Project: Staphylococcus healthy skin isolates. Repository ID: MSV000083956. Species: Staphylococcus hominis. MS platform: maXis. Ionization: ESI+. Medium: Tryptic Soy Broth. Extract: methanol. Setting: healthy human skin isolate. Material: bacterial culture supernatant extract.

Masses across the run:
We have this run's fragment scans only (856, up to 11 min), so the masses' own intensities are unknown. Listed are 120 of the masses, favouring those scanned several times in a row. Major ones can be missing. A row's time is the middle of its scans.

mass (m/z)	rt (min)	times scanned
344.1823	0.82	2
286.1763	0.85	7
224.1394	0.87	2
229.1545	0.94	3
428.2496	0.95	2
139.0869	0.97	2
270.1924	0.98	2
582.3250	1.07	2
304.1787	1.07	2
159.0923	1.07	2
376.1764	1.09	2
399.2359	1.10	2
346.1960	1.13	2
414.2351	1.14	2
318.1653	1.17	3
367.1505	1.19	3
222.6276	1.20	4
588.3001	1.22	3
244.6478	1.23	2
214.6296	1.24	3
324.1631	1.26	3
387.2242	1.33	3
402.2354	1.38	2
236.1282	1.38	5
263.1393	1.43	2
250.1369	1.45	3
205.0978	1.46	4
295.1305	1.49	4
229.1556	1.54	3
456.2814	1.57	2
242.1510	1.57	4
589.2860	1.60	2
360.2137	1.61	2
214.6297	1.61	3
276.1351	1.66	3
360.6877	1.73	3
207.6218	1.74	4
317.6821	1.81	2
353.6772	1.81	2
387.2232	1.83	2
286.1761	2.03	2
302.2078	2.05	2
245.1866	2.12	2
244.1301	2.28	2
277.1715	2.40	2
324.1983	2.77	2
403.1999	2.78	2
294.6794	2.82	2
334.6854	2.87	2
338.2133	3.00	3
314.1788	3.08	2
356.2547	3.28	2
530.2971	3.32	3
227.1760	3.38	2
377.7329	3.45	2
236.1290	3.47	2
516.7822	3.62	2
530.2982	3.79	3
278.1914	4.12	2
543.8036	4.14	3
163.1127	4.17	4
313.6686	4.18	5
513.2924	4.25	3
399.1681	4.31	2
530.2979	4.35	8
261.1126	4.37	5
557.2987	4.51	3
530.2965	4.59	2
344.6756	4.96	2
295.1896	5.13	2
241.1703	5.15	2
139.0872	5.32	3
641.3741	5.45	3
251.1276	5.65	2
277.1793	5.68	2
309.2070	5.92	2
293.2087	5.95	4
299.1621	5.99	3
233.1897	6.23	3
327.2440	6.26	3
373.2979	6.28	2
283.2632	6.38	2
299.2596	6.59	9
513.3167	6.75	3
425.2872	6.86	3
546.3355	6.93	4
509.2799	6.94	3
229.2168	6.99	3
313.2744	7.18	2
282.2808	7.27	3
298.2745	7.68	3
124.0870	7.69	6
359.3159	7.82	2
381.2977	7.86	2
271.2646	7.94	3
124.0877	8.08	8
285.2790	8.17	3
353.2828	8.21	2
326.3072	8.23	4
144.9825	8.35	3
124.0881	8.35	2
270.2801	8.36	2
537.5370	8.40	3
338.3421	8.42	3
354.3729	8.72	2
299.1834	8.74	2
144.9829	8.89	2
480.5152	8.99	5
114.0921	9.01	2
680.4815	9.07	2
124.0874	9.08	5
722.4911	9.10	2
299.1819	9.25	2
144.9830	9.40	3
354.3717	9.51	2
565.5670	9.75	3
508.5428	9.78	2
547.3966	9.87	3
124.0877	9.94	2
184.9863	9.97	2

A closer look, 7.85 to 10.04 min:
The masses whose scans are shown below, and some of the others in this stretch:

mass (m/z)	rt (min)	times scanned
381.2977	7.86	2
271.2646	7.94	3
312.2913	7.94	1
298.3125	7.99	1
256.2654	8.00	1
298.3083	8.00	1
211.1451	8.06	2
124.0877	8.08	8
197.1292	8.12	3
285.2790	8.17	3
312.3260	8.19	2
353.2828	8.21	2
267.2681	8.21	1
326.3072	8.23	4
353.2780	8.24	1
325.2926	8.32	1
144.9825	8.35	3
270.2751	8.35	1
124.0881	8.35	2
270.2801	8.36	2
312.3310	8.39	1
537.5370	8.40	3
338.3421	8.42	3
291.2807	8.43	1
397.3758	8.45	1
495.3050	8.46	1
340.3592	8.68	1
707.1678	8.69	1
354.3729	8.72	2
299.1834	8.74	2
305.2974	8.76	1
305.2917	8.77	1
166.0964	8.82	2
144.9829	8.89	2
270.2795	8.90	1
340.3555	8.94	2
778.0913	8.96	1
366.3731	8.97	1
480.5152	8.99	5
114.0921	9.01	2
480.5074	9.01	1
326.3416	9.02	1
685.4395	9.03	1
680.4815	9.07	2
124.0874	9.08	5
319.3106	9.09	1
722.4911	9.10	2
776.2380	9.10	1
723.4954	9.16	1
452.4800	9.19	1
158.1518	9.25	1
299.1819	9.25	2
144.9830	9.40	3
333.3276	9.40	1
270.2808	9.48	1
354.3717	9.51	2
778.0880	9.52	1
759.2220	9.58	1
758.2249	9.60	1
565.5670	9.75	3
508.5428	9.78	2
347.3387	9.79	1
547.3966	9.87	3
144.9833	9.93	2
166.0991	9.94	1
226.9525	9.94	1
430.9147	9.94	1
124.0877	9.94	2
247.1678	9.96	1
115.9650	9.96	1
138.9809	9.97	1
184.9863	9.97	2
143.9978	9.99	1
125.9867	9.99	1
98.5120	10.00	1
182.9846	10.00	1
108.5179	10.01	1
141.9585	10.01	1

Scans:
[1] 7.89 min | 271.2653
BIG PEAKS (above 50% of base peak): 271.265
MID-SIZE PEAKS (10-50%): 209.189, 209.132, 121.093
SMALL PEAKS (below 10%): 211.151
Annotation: Best ion formula, uncertain: C17H35O2+. A better scan would help confirm this.

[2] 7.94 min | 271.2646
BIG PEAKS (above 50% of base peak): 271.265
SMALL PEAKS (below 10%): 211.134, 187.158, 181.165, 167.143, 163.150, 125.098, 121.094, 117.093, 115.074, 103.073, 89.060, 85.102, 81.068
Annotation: The ion is C17H35O2+. A better scan would help confirm this.

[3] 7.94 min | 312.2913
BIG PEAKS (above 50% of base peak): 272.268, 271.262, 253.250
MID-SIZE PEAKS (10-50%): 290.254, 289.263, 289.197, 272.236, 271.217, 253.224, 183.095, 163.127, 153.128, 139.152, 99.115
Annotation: Best ion formula, uncertain: C19H38NO2+. Estimated probability 0.57.
Peak formulas, by exact mass:
  99.115 C7H15+
  153.128 C10H17O+ loss of C9H21NO
  253.250 C17H33O+ loss of C2H5NO
  271.262 C17H35O2+ loss of C2H3N

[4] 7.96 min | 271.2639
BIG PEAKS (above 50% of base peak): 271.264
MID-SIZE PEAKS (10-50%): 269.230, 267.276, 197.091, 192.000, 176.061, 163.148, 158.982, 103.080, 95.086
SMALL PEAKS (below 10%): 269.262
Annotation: Best ion formula, uncertain: C17H35O2+. A better scan would help confirm this.

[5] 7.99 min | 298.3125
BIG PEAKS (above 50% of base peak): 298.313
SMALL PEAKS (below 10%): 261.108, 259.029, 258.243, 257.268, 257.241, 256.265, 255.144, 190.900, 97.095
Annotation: Best ion formula, uncertain: C19H40NO+. A better scan would help confirm this.

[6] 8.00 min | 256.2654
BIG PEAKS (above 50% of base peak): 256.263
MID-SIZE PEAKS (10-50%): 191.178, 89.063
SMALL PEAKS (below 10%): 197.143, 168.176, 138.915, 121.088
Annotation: Best ion formula, uncertain: C16H34NO+. A better scan would help confirm this.

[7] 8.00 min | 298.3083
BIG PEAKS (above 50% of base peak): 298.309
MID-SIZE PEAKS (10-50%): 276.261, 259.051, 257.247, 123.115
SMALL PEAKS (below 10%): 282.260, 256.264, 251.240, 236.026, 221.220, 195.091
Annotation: The ion is C19H40NO+. A better scan would help confirm this.

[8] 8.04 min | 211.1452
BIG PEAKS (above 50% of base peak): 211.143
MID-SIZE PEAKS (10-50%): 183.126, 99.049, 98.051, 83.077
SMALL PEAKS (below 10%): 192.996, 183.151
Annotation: Best ion formula, uncertain: C11H19N2O2+. A better scan would help confirm this.

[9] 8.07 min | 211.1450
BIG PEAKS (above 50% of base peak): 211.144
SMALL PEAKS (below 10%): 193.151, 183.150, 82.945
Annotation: Best ion formula, uncertain: C11H19N2O2+. A better scan would help confirm this.

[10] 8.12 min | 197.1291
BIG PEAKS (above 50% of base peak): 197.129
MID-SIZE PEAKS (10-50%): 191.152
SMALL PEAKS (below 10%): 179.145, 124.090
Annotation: Best ion formula, uncertain: C10H17N2O2+. A better scan would help confirm this.

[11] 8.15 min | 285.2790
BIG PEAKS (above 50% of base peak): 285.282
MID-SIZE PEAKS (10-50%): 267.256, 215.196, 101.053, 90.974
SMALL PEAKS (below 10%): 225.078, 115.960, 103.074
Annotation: Best ion formula, uncertain: C18H37O2+. A better scan would help confirm this.

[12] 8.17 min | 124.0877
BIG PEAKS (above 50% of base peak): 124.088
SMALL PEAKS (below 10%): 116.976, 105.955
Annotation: Best ion formula, uncertain: C6H10N3+. A better scan would help confirm this.

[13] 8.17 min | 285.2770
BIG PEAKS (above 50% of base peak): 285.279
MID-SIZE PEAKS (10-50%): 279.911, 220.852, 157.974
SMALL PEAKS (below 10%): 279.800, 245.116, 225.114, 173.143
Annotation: The ion is C18H37O2+. A better scan would help confirm this.

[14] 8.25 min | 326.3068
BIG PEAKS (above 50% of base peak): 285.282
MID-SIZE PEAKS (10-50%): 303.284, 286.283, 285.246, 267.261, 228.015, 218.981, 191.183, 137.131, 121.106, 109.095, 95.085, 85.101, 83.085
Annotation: The ion is C20H40NO2+. A better scan would help confirm this. Estimated probability 0.95.
Chance of each structure for C20H36O2 [M+NH4]+:
  Sclareol, C=CC(C)(O)CCC1C(C)(O)CCC2C(C)(C)CCCC21C: 0.27
  other: 0.73
Peak formulas, by exact mass:
  83.085 C6H11+
  85.101 C6H13+
  95.085 C7H11+
  137.131 C10H17+ loss of C10H23NO2
  285.282 C18H37O2+ loss of C2H3N

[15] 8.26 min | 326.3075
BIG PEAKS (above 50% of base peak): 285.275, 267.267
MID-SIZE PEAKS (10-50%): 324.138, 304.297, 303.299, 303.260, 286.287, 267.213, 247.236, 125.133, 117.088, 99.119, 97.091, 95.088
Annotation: The ion is C20H40NO2+. A better scan would help confirm this. Some main peaks are unassigned, so the spectrum may be mixed.

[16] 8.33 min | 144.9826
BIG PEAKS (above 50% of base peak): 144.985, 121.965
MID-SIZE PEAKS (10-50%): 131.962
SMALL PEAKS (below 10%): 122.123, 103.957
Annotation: Reads as chromium adduct ion (CrC2H7NO3+). Estimated probability 0.86.

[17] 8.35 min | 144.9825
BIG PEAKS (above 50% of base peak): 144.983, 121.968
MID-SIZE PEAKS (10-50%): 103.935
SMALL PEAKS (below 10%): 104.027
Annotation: Best ion formula, uncertain: C5H2N2NaS+. A better scan would help confirm this. Some main peaks are unassigned, so the spectrum may be mixed.

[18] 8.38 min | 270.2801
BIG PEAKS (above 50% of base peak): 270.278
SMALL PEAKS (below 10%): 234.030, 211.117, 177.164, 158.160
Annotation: Best ion formula, uncertain: C17H36NO+. A better scan would help confirm this.

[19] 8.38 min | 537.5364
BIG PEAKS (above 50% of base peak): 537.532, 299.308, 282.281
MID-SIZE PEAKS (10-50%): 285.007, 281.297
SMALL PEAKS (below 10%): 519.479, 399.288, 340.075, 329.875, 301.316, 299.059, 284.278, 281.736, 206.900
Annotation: Likely formula C34H68N2O2 ([M+H]+, ion C34H69N2O2+). A better scan would help confirm this. Estimated probability 0.92.
Chance of each structure for C34H68N2O2 [M+H]+:
  N-[2-(hexadecanoylamino)ethyl]hexadecanamide, CCCCCCCCCCCCCCCC(=O)NCCNC(=O)CCCCCCCCCCCCCCC: 0.45
  other: 0.55
Peak formulas, by exact mass:
  281.297 C18H37N2+
  282.281 C18H36NO+
  299.308 C18H39N2O+

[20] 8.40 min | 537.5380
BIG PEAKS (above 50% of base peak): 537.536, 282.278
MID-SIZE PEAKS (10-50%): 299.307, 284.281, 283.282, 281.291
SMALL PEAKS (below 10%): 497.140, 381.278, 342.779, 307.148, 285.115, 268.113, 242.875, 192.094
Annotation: [M+H]+ of C34H68N2O2; a weak lead is N-[2-(hexadecanoylamino)ethyl]hexadecanamide, CCCCCCCCCCCCCCCC(=O)NCCNC(=O)CCCCCCCCCCCCCCC or something close to it. Estimated probability 0.63. Class: Fatty Acyls. A better scan would help confirm this.
Peak formulas, by exact mass:
  282.278 C18H36NO+
  299.307 C18H39N2O+
  537.536 C34H69N2O2+ (precursor)

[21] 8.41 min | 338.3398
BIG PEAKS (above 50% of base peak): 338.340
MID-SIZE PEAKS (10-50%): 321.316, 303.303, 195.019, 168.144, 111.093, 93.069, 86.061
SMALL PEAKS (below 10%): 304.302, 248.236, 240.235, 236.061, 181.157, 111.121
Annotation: The ion is C22H44NO+. A better scan would help confirm this.

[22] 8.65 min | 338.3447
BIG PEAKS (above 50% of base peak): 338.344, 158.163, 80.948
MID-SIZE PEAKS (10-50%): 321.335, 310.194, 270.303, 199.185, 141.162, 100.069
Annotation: Best ion formula, uncertain: C22H44NO+. A better scan would help confirm this. Some main peaks are unassigned, so the spectrum may be mixed.

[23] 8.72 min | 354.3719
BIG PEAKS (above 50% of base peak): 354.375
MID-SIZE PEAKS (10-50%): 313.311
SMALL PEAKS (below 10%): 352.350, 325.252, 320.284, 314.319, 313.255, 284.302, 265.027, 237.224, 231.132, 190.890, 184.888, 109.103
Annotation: The ion is C23H48NO+. A better scan would help confirm this.

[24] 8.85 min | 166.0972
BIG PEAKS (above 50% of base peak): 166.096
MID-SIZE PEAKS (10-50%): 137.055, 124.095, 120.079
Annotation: The ion is C8H12N3O+. A better scan would help confirm this.

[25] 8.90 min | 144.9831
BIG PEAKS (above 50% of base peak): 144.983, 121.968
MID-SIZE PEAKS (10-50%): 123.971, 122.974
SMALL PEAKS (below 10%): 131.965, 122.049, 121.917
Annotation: Best ion formula, uncertain: C5H2N2NaS+. A better scan would help confirm this. Some main peaks are unassigned, so the spectrum may be mixed.

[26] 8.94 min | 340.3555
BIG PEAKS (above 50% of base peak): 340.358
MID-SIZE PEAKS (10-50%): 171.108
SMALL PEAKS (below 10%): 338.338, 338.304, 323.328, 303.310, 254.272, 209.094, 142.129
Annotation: The ion is C22H46NO+. A better scan would help confirm this.

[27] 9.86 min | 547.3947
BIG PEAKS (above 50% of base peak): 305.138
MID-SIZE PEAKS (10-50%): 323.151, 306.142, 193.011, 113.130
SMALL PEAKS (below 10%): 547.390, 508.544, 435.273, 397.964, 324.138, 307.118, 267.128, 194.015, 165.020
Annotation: Likely formula C33H54O6 ([M+H]+, ion C33H55O6+). Estimated probability 0.94.
Peak formulas, by exact mass:
  193.011 C9H5O5+
  305.138 C17H21O5+
  307.118 C16H19O6+
  323.151 C17H23O6+
  435.273 C25H39O6+ loss of C8H16

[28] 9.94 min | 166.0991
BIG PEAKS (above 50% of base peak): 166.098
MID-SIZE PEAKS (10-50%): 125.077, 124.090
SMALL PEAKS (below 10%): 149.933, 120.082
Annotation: Best ion formula, uncertain: C8H12N3O+. A better scan would help confirm this.

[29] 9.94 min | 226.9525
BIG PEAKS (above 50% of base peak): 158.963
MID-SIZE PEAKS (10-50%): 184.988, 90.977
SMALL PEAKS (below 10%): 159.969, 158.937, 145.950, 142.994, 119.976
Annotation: Likely salt cluster ion. A better scan would help confirm this. Estimated probability 0.95.

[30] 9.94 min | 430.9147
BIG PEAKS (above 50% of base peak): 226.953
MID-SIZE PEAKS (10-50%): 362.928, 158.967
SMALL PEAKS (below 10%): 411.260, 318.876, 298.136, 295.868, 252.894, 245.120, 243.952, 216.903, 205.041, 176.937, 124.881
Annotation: Likely salt cluster ion. Estimated probability 0.80.

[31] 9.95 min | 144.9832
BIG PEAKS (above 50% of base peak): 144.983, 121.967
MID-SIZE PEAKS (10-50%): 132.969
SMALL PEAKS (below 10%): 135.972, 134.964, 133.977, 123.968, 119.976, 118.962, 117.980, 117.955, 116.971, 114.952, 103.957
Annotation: Likely inorganic or metal-containing ion. Estimated probability 0.80.

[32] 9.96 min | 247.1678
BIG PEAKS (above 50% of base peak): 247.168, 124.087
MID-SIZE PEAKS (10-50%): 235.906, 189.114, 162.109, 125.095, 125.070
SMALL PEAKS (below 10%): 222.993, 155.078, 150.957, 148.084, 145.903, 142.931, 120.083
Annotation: Best ion formula, uncertain: C16H23O2+. Estimated probability 0.61.
Peak formulas, by exact mass:
  125.095 C8H13O+ loss of C8H10O
  247.168 C16H23O2+ (precursor)

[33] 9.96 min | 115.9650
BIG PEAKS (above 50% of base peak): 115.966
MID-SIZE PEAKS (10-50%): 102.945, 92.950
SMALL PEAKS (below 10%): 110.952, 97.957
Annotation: Likely inorganic or metal-containing ion. A better scan would help confirm this. Estimated probability 0.78.

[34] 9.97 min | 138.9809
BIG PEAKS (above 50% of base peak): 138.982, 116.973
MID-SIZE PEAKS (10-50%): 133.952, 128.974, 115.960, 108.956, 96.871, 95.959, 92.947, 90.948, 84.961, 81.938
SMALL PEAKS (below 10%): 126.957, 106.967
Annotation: Likely inorganic or metal-containing ion. A better scan would help confirm this. Estimated probability 0.72.

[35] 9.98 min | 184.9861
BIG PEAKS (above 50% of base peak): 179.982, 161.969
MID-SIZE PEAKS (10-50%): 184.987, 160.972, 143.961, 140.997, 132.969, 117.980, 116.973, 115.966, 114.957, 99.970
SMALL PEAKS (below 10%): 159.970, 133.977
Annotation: Likely inorganic or metal-containing ion. Estimated probability 0.80.

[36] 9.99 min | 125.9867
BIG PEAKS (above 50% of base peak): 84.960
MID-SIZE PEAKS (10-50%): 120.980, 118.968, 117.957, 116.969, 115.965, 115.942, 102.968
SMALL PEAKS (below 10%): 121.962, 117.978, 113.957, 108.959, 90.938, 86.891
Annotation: Likely inorganic or metal-containing ion. Estimated probability 0.80.

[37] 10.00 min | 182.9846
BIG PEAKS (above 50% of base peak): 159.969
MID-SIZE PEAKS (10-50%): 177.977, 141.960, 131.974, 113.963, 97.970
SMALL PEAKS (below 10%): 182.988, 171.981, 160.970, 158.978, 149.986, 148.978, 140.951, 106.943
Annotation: Likely inorganic or metal-containing ion. Estimated probability 0.80.

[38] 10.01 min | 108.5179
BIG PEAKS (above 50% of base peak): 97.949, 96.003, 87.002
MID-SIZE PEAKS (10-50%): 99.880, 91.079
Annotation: Likely inorganic or metal-containing ion. A better scan would help confirm this. Estimated probability 0.76.

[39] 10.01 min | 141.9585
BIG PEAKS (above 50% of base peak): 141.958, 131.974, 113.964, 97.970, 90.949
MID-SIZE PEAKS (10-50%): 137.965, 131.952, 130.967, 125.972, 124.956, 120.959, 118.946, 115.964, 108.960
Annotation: Likely inorganic or metal-containing ion. Estimated probability 0.80.

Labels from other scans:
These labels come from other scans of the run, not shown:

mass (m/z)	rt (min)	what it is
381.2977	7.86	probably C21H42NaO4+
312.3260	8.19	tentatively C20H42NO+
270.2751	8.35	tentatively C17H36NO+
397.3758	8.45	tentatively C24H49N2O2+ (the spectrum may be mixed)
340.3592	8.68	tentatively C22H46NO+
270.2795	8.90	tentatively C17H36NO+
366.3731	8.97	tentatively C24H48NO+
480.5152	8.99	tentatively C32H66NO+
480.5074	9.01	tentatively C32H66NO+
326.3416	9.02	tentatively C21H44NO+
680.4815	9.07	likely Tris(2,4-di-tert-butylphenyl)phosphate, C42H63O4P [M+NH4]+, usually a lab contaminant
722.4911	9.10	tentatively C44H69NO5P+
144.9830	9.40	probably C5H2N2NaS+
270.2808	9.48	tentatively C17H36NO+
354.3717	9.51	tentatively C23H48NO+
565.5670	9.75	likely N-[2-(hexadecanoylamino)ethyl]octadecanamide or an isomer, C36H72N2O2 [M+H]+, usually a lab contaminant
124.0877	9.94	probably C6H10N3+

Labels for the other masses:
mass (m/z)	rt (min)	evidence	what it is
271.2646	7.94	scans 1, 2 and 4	tentatively C17H35O2+
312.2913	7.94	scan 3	tentatively C19H38NO2+
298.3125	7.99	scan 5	tentatively C19H40NO+
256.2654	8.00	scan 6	tentatively C16H34NO+
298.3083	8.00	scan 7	probably C19H40NO+
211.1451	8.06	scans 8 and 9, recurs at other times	tentatively C11H19N2O2+ (perhaps background, or a peak's tail)
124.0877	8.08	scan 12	tentatively C6H10N3+
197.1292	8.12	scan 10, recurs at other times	tentatively C10H17N2O2+ (perhaps background, or a peak's tail)
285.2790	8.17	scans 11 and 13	tentatively C18H37O2+
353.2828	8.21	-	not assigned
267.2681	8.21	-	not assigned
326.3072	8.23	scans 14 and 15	probably C20H40NO2+
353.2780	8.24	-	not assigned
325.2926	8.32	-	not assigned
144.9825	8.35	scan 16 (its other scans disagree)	probably a chromium adduct ion
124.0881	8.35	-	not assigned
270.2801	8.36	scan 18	tentatively C17H36NO+
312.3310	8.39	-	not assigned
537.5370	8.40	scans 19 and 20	tentatively N-[2-(hexadecanoylamino)ethyl]hexadecanamide or an isomer, C34H68N2O2 [M+H]+, usually a lab contaminant
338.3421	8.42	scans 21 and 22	probably C22H44NO+
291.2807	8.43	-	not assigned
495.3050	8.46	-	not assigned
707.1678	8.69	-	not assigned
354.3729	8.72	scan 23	probably C23H48NO+
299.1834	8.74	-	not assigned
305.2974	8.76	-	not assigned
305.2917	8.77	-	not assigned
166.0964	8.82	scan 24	probably C8H12N3O+
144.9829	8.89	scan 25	tentatively C5H2N2NaS+ (the spectrum may be mixed)
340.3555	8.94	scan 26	probably C22H46NO+
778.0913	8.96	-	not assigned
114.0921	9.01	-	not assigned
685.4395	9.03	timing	probably [M+Na]+ of the molecule that gives 680.4815 (likely Tris(2,4-di-tert-butylphenyl)phosphate), usually a lab contaminant
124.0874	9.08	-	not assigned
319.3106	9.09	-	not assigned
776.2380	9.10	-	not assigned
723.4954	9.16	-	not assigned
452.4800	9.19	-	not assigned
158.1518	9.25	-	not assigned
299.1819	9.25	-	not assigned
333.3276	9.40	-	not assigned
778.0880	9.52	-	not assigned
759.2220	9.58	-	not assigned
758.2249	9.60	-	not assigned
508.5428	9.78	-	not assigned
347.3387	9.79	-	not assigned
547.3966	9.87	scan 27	probably C33H54O6 [M+H]+
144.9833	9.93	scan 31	probably an inorganic or metal-containing ion
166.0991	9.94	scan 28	tentatively C8H12N3O+
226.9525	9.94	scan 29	probably a salt cluster ion
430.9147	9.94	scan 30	probably a salt cluster ion
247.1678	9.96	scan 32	tentatively C16H23O2+
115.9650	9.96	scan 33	probably an inorganic or metal-containing ion
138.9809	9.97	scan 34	probably an inorganic or metal-containing ion
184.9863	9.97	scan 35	probably an inorganic or metal-containing ion
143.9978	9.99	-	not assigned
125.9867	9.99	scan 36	probably an inorganic or metal-containing ion
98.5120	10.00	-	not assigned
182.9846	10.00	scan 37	probably an inorganic or metal-containing ion
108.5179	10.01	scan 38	probably an inorganic or metal-containing ion
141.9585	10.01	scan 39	probably an inorganic or metal-containing ion

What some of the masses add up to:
- At 9.07 min, 2 masses probably come from one molecule, likely Tris(2,4-di-tert-butylphenyl)phosphate (C42H63O4P), usually a lab contaminant: 680.4815 [M+NH4]+ and 685.4395 [M+Na]+.